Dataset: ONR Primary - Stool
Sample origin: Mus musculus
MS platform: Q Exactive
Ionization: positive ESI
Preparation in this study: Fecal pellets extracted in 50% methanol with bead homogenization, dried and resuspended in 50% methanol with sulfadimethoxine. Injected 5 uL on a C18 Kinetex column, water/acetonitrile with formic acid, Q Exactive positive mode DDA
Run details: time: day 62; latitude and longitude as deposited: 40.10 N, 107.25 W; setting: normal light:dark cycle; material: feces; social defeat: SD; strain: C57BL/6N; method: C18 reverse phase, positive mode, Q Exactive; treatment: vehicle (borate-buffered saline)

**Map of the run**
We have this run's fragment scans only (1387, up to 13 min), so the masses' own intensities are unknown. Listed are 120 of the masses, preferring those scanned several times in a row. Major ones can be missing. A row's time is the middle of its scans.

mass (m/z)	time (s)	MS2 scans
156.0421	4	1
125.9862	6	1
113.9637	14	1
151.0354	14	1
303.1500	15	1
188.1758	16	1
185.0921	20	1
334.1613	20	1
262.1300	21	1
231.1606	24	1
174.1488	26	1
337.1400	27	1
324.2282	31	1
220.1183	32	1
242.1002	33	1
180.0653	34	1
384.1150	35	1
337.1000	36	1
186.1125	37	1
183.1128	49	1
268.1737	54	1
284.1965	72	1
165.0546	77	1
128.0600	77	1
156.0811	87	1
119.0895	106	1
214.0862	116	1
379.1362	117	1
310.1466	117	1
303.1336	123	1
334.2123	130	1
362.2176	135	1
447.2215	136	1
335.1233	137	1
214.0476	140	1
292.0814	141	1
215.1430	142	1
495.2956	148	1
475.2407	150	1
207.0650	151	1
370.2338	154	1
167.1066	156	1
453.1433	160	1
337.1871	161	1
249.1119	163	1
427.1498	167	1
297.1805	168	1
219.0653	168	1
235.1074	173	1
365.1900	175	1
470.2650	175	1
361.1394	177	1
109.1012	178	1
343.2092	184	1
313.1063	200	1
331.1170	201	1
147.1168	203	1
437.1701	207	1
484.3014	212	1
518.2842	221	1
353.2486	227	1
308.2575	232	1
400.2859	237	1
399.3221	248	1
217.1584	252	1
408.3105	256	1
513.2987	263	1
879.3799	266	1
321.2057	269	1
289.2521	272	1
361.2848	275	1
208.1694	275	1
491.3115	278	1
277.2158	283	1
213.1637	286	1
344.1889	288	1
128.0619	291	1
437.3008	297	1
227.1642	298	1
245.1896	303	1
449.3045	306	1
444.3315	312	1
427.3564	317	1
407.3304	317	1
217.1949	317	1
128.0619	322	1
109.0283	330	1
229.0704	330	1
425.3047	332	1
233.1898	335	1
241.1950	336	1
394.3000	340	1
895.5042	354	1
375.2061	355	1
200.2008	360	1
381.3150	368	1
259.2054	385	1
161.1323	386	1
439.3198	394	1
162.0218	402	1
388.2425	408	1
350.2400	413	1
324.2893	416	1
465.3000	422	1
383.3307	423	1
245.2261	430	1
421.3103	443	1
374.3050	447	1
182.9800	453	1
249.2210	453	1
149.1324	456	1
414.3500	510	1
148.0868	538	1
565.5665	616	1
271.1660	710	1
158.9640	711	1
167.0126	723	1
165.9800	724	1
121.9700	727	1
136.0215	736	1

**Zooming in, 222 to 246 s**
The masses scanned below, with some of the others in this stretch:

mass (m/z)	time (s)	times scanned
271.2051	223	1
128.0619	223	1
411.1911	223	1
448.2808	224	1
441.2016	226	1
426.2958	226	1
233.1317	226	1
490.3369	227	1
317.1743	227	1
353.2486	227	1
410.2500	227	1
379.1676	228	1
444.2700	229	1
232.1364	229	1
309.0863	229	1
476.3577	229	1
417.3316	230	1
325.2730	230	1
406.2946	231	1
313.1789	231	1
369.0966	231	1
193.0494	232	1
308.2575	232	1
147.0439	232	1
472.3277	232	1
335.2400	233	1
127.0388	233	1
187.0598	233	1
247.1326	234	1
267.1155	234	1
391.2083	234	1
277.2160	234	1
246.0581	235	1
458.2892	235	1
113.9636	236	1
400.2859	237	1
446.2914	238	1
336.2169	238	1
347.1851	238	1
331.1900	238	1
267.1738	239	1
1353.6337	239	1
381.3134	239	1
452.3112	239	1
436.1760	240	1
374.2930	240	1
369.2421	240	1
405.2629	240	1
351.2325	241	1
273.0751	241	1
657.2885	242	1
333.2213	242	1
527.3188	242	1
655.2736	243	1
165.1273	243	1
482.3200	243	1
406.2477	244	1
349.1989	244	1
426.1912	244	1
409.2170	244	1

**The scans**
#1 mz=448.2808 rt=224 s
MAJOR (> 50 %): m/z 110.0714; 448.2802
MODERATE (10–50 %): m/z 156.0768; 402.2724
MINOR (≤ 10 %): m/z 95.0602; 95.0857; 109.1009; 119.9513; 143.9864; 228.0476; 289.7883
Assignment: Ion formula C24H38N3O5+; adduct and structure open. Estimated probability 0.92.
Peak assignments: 95.0602 C5H7N2+; 95.0857 C7H11+; 109.1009 C8H13+; 110.0714 C5H8N3+; 156.0768 C6H10N3O2+; 448.2802 C24H38N3O5+ (precursor)

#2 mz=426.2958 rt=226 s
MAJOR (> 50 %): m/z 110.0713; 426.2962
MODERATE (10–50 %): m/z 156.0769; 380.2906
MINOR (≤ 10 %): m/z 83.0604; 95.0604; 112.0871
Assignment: Ion formula probably C22H40N3O5+. A better scan would help confirm this. Estimated probability 0.72.
Peak assignments: 95.0604 C5H7N2+; 110.0713 C5H8N3+; 112.0871 C5H10N3+; 156.0769 C6H10N3O2+; 380.2906 C21H38N3O3+; 426.2962 C22H40N3O5+ (precursor)

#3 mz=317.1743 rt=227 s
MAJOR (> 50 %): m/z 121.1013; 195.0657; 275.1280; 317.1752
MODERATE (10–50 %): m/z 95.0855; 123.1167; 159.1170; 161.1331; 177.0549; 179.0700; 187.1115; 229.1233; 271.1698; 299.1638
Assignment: Ion formula C19H25O4+; adduct and structure open. Estimated probability 1.00.
Peak assignments: 95.0855 C7H11+; 121.1013 C9H13+; 123.1167 C9H15+; 159.1170 C12H15+; 161.1331 C12H17+; 177.0549 C10H9O3+; 179.0700 C10H11O3+; 187.1115 C13H15O+; 195.0657 C10H11O4+; 229.1233 C15H17O2+; 271.1698 C18H23O2+; 275.1280 C16H19O4+; 299.1638 C19H23O3+; 317.1752 C19H25O4+ (precursor)

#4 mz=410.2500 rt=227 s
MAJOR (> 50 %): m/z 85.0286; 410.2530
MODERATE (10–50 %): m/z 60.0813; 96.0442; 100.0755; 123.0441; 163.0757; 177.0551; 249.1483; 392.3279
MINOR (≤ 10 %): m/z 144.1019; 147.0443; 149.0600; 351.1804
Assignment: By mass alone: 144.1019 C7H14NO2+, 123.0441 C7H7O2+, 100.0755 C5H10NO+, 96.0442 C5H6NO+, 85.0286 C4H5O2+, 60.0813 C3H10N+. Often a marker: 85.0286 (the acylcarnitine marker); isomers are possible.

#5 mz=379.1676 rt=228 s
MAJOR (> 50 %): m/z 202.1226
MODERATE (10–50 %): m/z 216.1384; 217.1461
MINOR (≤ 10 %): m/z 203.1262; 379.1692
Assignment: Ion formula probably C19H27N2O4S+. A better scan would help confirm this. Estimated probability 0.83.
Peak assignments: 202.1226 C13H16NO+; 216.1384 C14H18NO+; 217.1461 C14H19NO+•; 379.1692 C19H27N2O4S+ (precursor)

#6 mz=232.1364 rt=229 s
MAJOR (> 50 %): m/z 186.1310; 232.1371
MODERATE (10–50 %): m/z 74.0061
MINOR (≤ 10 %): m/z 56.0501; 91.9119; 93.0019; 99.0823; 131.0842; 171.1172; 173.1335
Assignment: Ion C11H22NO2S+, likely [M+H]+ of C11H21NO2S; structure open. Estimated probability 0.95. Likely class: Carboxylic acids and derivatives.
Peak assignments: 56.0501 C3H6N+; 74.0061 C2H4NS+; 186.1310 C10H20NS+; 232.1371 C11H22NO2S+ (precursor)
Structure candidates for C11H21NO2S [M+H]+, most likely first: 2-heptyl-1,3-thiazolidine-4-carboxylic acid, CCCCCCCC1NC(C(=O)O)CS1: 0.35; 2-hexyl-1,3-thiazinane-4-carboxylic acid, CCCCCCC1NC(C(=O)O)CCS1: 0.03; other: 0.62

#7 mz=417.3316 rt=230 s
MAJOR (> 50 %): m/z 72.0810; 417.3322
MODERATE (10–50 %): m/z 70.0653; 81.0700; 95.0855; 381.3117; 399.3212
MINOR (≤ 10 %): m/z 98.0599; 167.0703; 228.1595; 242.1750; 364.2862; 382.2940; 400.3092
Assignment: Ion formula C22H45N2O5+; adduct and structure open. Estimated probability 0.99.
Peak assignments: 70.0653 C4H8N+; 72.0810 C4H10N+; 81.0700 C6H9+; 95.0855 C7H11+; 98.0599 C5H8NO+; 167.0703 C9H11O3+; 228.1595 C12H22NO3+; 242.1750 C13H24NO3+; 381.3117 C22H41N2O3+; 382.2940 C22H40NO4+; 399.3212 C22H43N2O4+; 417.3322 C22H45N2O5+ (precursor)

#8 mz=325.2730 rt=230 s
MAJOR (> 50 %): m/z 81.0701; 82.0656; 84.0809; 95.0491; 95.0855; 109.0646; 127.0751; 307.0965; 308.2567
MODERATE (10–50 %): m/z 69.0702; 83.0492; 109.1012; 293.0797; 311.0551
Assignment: By mass alone: 127.0751 C7H11O2+, 109.1012 C8H13+, 109.0646 C7H9O+, 95.0855 C7H11+, 95.0491 C6H7O+, 84.0809 C5H10N+, 83.0492 C5H7O+, 82.0656 C5H8N+, 81.0701 C6H9+, 69.0702 C5H9+. Often a marker: 84.0809 (lysine or pipecolate immonium); isomers are possible.

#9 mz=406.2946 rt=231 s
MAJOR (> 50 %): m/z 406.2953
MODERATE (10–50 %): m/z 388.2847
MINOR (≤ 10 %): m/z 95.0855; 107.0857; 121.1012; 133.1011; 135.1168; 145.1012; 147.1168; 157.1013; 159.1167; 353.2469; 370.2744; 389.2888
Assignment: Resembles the [M+H]+ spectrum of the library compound (COC(=O)CCC(C)C1CCC2C3CC(=O)C4CC(O)CCC4(C)C3CCC12C, m/z 405.2999); the precursor differs by +N -CH. Ion C24H40NO4+, neutral C24H39NO4. The scaffold is a hypothesis.
Peak assignments: 95.0855 C7H11+; 107.0857 C8H11+; 121.1012 C9H13+; 133.1011 C10H13+; 135.1168 C10H15+; 145.1012 C11H13+; 147.1168 C11H15+; 157.1013 C12H13+; 159.1167 C12H15+; 370.2744 C24H36NO2+; 388.2847 C24H38NO3+; 406.2953 C24H40NO4+ (precursor)

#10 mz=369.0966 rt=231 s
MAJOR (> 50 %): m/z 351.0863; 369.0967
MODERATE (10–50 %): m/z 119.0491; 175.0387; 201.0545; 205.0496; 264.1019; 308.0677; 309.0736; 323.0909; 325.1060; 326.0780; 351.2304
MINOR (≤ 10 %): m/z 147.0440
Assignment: Ion formula C20H17O7+; adduct and structure open. Estimated probability 1.00.
Peak assignments: 119.0491 C8H7O+; 147.0440 C9H7O2+; 175.0387 C10H7O3+; 201.0545 C12H9O3+; 205.0496 C11H9O4+; 308.0677 C18H12O5+•; 323.0909 C19H15O5+; 325.1060 C19H17O5+; 326.0780 C18H14O6+•; 351.0863 C20H15O6+; 369.0967 C20H17O7+ (precursor)

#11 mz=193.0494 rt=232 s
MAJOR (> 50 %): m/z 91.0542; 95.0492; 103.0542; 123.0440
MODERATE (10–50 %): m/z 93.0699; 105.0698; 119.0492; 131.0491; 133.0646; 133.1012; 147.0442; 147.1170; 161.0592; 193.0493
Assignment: Ion formula C10H9O4+; adduct and structure open. Estimated probability 0.99.
Peak assignments: 91.0542 C7H7+; 93.0699 C7H9+; 95.0492 C6H7O+; 103.0542 C8H7+; 105.0698 C8H9+; 119.0492 C8H7O+; 123.0440 C7H7O2+; 131.0491 C9H7O+; 147.0442 C9H7O2+; 193.0493 C10H9O4+ (precursor)

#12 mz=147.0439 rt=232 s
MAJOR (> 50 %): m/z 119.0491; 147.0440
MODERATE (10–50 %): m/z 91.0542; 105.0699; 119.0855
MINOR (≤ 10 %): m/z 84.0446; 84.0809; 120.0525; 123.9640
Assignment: Ion formula C9H7O2+; adduct and structure open. Estimated probability 1.00.
Peak assignments: 91.0542 C7H7+; 119.0491 C8H7O+; 147.0440 C9H7O2+ (precursor)

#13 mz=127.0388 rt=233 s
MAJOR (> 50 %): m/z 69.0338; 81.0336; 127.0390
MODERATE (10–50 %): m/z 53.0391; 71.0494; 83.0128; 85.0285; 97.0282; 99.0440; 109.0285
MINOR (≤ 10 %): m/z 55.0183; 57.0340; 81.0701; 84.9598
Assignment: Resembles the [M+H-H2O]+ spectrum of Monomethyl glutaric acid (COC(=O)CCCC(=O)O, m/z 129.0546); the precursor differs by -H2. Ion formula C6H7O3+. The formula is firmer than the structure.
Peak assignments: 53.0391 C4H5+; 55.0183 C3H3O+; 57.0340 C3H5O+; 69.0338 C4H5O+; 71.0494 C4H7O+; 81.0336 C5H5O+; 83.0128 C4H3O2+; 85.0285 C4H5O2+; 97.0282 C5H5O2+; 99.0440 C5H7O2+; 109.0285 C6H5O2+; 127.0390 C6H7O3+ (precursor)

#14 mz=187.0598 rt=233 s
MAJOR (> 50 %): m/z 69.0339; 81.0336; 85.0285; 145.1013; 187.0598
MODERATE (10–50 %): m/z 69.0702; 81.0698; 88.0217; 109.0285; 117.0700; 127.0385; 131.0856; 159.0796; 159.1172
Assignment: Ion formula probably C8H11O5+. Estimated probability 0.78.
Peak assignments: 69.0339 C4H5O+; 69.0702 C5H9+; 81.0336 C5H5O+; 81.0698 C6H9+; 85.0285 C4H5O2+; 109.0285 C6H5O2+; 127.0385 C6H7O3+; 187.0598 C8H11O5+ (precursor)
Structure candidates for C8H12O6 [M+H-H2O]+, most likely first: CC(=O)OC1C2OCC(O2)C(O)C1O: 0.09; CC(=O)OC1C(O)C2COC(O2)C1O: 0.09; other: 0.82

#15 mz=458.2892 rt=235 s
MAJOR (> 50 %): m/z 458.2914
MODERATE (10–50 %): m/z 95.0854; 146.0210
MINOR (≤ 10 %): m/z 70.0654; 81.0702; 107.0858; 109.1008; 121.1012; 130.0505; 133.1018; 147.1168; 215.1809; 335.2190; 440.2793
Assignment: Ion formula probably C27H40NO5+. Estimated probability 0.81.
Peak assignments: 70.0654 C4H8N+; 81.0702 C6H9+; 95.0854 C7H11+; 107.0858 C8H11+; 109.1008 C8H13+; 121.1012 C9H13+; 130.0505 C5H8NO3+; 133.1018 C10H13+; 147.1168 C11H15+; 440.2793 C27H38NO4+; 458.2914 C27H40NO5+ (precursor)

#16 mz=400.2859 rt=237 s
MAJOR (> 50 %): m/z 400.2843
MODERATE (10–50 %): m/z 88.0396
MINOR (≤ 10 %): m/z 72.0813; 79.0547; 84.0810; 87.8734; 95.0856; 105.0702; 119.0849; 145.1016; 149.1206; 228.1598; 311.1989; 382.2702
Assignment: By mass alone: 145.1016 C11H13+, 105.0702 C8H9+, 95.0856 C7H11+, 88.0396 C3H6NO2+, 84.0810 C5H10N+, 79.0547 C6H7+, 72.0813 C4H10N+. Often a marker: 84.0810 (lysine or pipecolate immonium); isomers are possible.

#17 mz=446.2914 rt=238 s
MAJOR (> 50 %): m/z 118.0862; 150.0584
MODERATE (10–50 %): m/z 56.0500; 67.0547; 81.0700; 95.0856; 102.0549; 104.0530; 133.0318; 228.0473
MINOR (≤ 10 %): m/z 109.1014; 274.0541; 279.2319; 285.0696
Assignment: Ion C23H44NO5S+, likely [M+H]+ of C23H43NO5S; structure open. Estimated probability 0.91. Likely class: Carboxylic acids and derivatives.
Peak assignments: 56.0500 C3H6N+; 67.0547 C5H7+; 81.0700 C6H9+; 95.0856 C7H11+; 102.0549 C4H8NO2+; 104.0530 C4H10NS+; 109.1014 C8H13+; 118.0862 C5H12NO2+; 133.0318 C5H9O2S+; 150.0584 C5H12NO2S+; 279.2319 C18H31O2+

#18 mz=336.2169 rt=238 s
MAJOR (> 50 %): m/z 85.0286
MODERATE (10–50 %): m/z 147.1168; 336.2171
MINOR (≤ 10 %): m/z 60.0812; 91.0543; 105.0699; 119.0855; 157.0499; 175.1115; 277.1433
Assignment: Ion formula C19H30NO4+; adduct and structure open. Estimated probability 1.00. Likely class: Fatty Acyls.
Peak assignments: 60.0812 C3H10N+; 85.0286 C4H5O2+; 91.0543 C7H7+; 105.0699 C8H9+; 119.0855 C9H11+; 147.1168 C11H15+; 157.0499 C7H9O4+; 277.1433 C16H21O4+; 336.2171 C19H30NO4+ (precursor)

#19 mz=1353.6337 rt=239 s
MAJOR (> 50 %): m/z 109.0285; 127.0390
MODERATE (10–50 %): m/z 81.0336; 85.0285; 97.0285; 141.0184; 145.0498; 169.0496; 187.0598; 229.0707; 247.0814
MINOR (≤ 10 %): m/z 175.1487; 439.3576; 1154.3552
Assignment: Ion C63H101O31+, likely [M+H]+ of C63H100O31; structure open. Estimated probability 0.75.
Peak assignments: 81.0336 C5H5O+; 85.0285 C4H5O2+; 97.0285 C5H5O2+; 109.0285 C6H5O2+; 127.0390 C6H7O3+; 141.0184 C6H5O4+; 145.0498 C6H9O4+; 169.0496 C8H9O4+; 175.1487 C13H19+; 187.0598 C8H11O5+; 229.0707 C10H13O6+; 247.0814 C10H15O7+; 439.3576 C30H47O2+

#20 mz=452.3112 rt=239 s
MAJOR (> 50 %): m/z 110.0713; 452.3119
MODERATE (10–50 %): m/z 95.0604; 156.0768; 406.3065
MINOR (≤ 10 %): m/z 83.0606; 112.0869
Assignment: Ion C24H42N3O5+, likely [M+H]+ of C24H41N3O5; structure open. Estimated probability 0.92. Likely class: Carboxylic acids and derivatives.
Peak assignments: 83.0606 C4H7N2+; 95.0604 C5H7N2+; 110.0713 C5H8N3+; 112.0869 C5H10N3+; 156.0768 C6H10N3O2+; 406.3065 C23H40N3O3+; 452.3119 C24H42N3O5+ (precursor)
Structure candidates for C24H41N3O5 [M+H]+, most likely first: O=C(O)CCCCCCCCCCCCCCCCC(=O)NC(Cc1cnc[nH]1)C(=O)O (in silico): 0.09; O=C(CCCCCCCC1OC1CCCCCCCCO)NC(Cc1cnc[nH]1)C(=O)O (in silico): 0.05; other: 0.86

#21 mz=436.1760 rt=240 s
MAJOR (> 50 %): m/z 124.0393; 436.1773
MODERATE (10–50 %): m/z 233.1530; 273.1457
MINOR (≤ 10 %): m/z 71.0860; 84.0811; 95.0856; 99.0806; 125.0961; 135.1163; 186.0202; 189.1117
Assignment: Ion C20H31NNaO6S+, likely [M+Na]+ of C20H31NO6S; structure open. Another ion of the same compound would help confirm this. Estimated probability 0.90.
Peak assignments: 84.0811 C5H10N+; 99.0806 C6H11O+; 124.0393 C6H6NO2+; 125.0961 C8H13O+; 186.0202 C5H9NNaO3S+; 233.1530 C15H21O2+; 273.1457 C15H22NaO3+; 436.1773 C20H31NNaO6S+ (precursor)

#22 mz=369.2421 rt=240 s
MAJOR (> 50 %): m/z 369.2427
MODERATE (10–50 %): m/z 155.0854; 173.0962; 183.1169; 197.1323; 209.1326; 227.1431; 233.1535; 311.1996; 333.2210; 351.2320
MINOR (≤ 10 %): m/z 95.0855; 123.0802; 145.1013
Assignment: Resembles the [M+H-2H2O]+ spectrum of 3-Dehydrocholic acid (CC(CCC(=O)O)C1CCC2C3C(O)CC4CC(=O)CCC4(C)C3CC(O)C12C, m/z 371.2581); the precursor differs by -H2. That gives C24H33O3+. The formula is firmer than the structure.
Peak assignments: 95.0855 C7H11+; 123.0802 C8H11O+; 145.1013 C11H13+; 155.0854 C12H11+; 173.0962 C12H13O+; 183.1169 C14H15+; 197.1323 C15H17+; 209.1326 C16H17+; 227.1431 C16H19O+; 333.2210 C24H29O+; 351.2320 C24H31O2+; 369.2427 C24H33O3+ (precursor)

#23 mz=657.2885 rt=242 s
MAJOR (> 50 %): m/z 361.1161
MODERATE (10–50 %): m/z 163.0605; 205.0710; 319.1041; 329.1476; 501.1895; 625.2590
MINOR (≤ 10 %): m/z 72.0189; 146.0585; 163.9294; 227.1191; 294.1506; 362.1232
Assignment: Ion C34H42N4NaO8+, likely [M+Na]+ of C34H42N4O8; structure open. Estimated probability 0.82. Likely class: Tetrapyrroles and derivatives.
Peak assignments: 205.0710 C8H13O6+; 319.1041 C14H15N4O5+; 329.1476 C16H22N2NaO4+; 361.1161 C19H18N2NaO4+; 362.1232 C18H20NO7+

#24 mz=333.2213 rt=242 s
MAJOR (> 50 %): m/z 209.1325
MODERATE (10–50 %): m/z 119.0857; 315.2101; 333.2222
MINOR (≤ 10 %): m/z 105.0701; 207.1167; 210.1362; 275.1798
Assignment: Ion formula probably C24H29O+. Another ion of the same compound would help confirm this. Estimated probability 0.70.
Peak assignments: 119.0857 C9H11+; 209.1325 C16H17+; 275.1798 C21H23+; 315.2101 C24H27+; 333.2222 C24H29O+ (precursor)

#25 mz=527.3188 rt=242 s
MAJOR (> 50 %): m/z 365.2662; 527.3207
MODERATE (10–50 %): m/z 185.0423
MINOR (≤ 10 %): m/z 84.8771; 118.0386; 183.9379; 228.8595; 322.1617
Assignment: Ion formula probably C26H48NaO9+. Estimated probability 0.66.
Peak assignments: 185.0423 C6H10NaO5+; 365.2662 C20H38NaO4+; 527.3207 C26H48NaO9+ (precursor)

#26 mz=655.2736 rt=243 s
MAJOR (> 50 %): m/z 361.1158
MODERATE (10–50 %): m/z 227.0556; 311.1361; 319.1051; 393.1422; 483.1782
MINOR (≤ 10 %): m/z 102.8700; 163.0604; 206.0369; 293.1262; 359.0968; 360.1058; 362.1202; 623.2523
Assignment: Formula candidates: C34H40N4NaO8+, score 0.09.

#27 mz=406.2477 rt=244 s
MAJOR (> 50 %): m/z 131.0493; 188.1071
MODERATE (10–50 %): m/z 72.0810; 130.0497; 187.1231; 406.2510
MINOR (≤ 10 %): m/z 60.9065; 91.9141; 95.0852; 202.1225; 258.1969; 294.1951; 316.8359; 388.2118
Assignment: Ion C25H32N3O2+, likely [M+H]+ of C25H31N3O2; structure open. Estimated probability 0.96.
Peak assignments: 72.0810 C4H10N+; 95.0852 C7H11+; 131.0493 C9H7O+; 187.1231 C12H15N2+; 188.1071 C12H14NO+; 202.1225 C13H16NO+; 258.1969 C16H24N3+; 406.2510 C25H32N3O2+ (precursor)
Structure candidates for C25H31N3O2 [M+H]+, most likely first: Maytenine, O=C(C=Cc1ccccc1)NCCCCNCCCNC(=O)C=Cc1ccccc1: 0.26; NCCCCN(CCCNC(=O)C=Cc1ccccc1)C(=O)C=Cc1ccccc1 (in silico): 0.07; other: 0.67

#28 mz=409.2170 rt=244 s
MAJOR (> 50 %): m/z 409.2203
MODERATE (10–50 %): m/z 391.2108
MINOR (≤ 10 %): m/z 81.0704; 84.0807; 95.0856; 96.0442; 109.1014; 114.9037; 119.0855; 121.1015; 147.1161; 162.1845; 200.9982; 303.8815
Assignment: By mass alone: 121.1015 C9H13+, 119.0855 C9H11+, 109.1014 C8H13+, 96.0442 C5H6NO+, 95.0856 C7H11+, 84.0807 C5H10N+, 81.0704 C6H9+. Often a marker: 84.0807 (lysine or pipecolate immonium); isomers are possible.

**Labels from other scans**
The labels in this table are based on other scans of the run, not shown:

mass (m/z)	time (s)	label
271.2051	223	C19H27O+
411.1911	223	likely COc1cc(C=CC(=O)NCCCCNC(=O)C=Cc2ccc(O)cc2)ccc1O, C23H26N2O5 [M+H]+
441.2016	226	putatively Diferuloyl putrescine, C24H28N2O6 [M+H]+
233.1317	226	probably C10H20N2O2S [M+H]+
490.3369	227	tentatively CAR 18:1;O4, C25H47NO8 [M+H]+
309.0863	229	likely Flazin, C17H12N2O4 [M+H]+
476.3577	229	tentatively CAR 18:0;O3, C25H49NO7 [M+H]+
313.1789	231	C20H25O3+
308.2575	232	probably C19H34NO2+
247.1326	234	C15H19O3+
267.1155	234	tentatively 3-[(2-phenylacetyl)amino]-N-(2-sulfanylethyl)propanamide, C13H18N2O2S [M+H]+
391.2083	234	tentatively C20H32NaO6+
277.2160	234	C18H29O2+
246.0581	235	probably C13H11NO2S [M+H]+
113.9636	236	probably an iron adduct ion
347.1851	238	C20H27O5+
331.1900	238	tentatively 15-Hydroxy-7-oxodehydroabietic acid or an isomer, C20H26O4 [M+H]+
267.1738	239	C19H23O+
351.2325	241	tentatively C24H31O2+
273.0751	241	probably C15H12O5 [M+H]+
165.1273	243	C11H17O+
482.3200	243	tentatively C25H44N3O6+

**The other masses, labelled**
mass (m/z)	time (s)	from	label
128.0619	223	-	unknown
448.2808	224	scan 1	C24H38N3O5+
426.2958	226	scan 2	tentatively C22H40N3O5+
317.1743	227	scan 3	C19H25O4+
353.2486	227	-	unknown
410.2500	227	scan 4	unknown
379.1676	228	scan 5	tentatively C19H27N2O4S+
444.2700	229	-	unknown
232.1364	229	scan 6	probably C11H21NO2S [M+H]+
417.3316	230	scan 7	C22H45N2O5+
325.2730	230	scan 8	unknown
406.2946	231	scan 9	probably C24H39NO4 [M+H]+
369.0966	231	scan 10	C20H17O7+
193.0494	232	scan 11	C10H9O4+
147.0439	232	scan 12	C9H7O2+
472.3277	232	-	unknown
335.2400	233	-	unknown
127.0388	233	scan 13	C6H7O3+
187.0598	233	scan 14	tentatively C8H11O5+
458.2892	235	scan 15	tentatively C27H40NO5+
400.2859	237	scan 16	unknown
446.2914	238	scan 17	probably C23H43NO5S [M+H]+
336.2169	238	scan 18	C19H30NO4+
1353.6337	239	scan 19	probably C63H100O31 [M+H]+
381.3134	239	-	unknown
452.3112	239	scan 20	probably C24H41N3O5 [M+H]+
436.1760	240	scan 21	probably C20H31NO6S [M+Na]+
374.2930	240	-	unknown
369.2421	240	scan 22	C24H33O3+
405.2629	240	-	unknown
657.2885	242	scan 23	probably C34H42N4O8 [M+Na]+
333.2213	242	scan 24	tentatively C24H29O+
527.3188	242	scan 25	tentatively C26H48NaO9+
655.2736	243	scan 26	unknown
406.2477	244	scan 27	probably C25H31N3O2 [M+H]+
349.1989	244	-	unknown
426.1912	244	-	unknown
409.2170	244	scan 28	unknown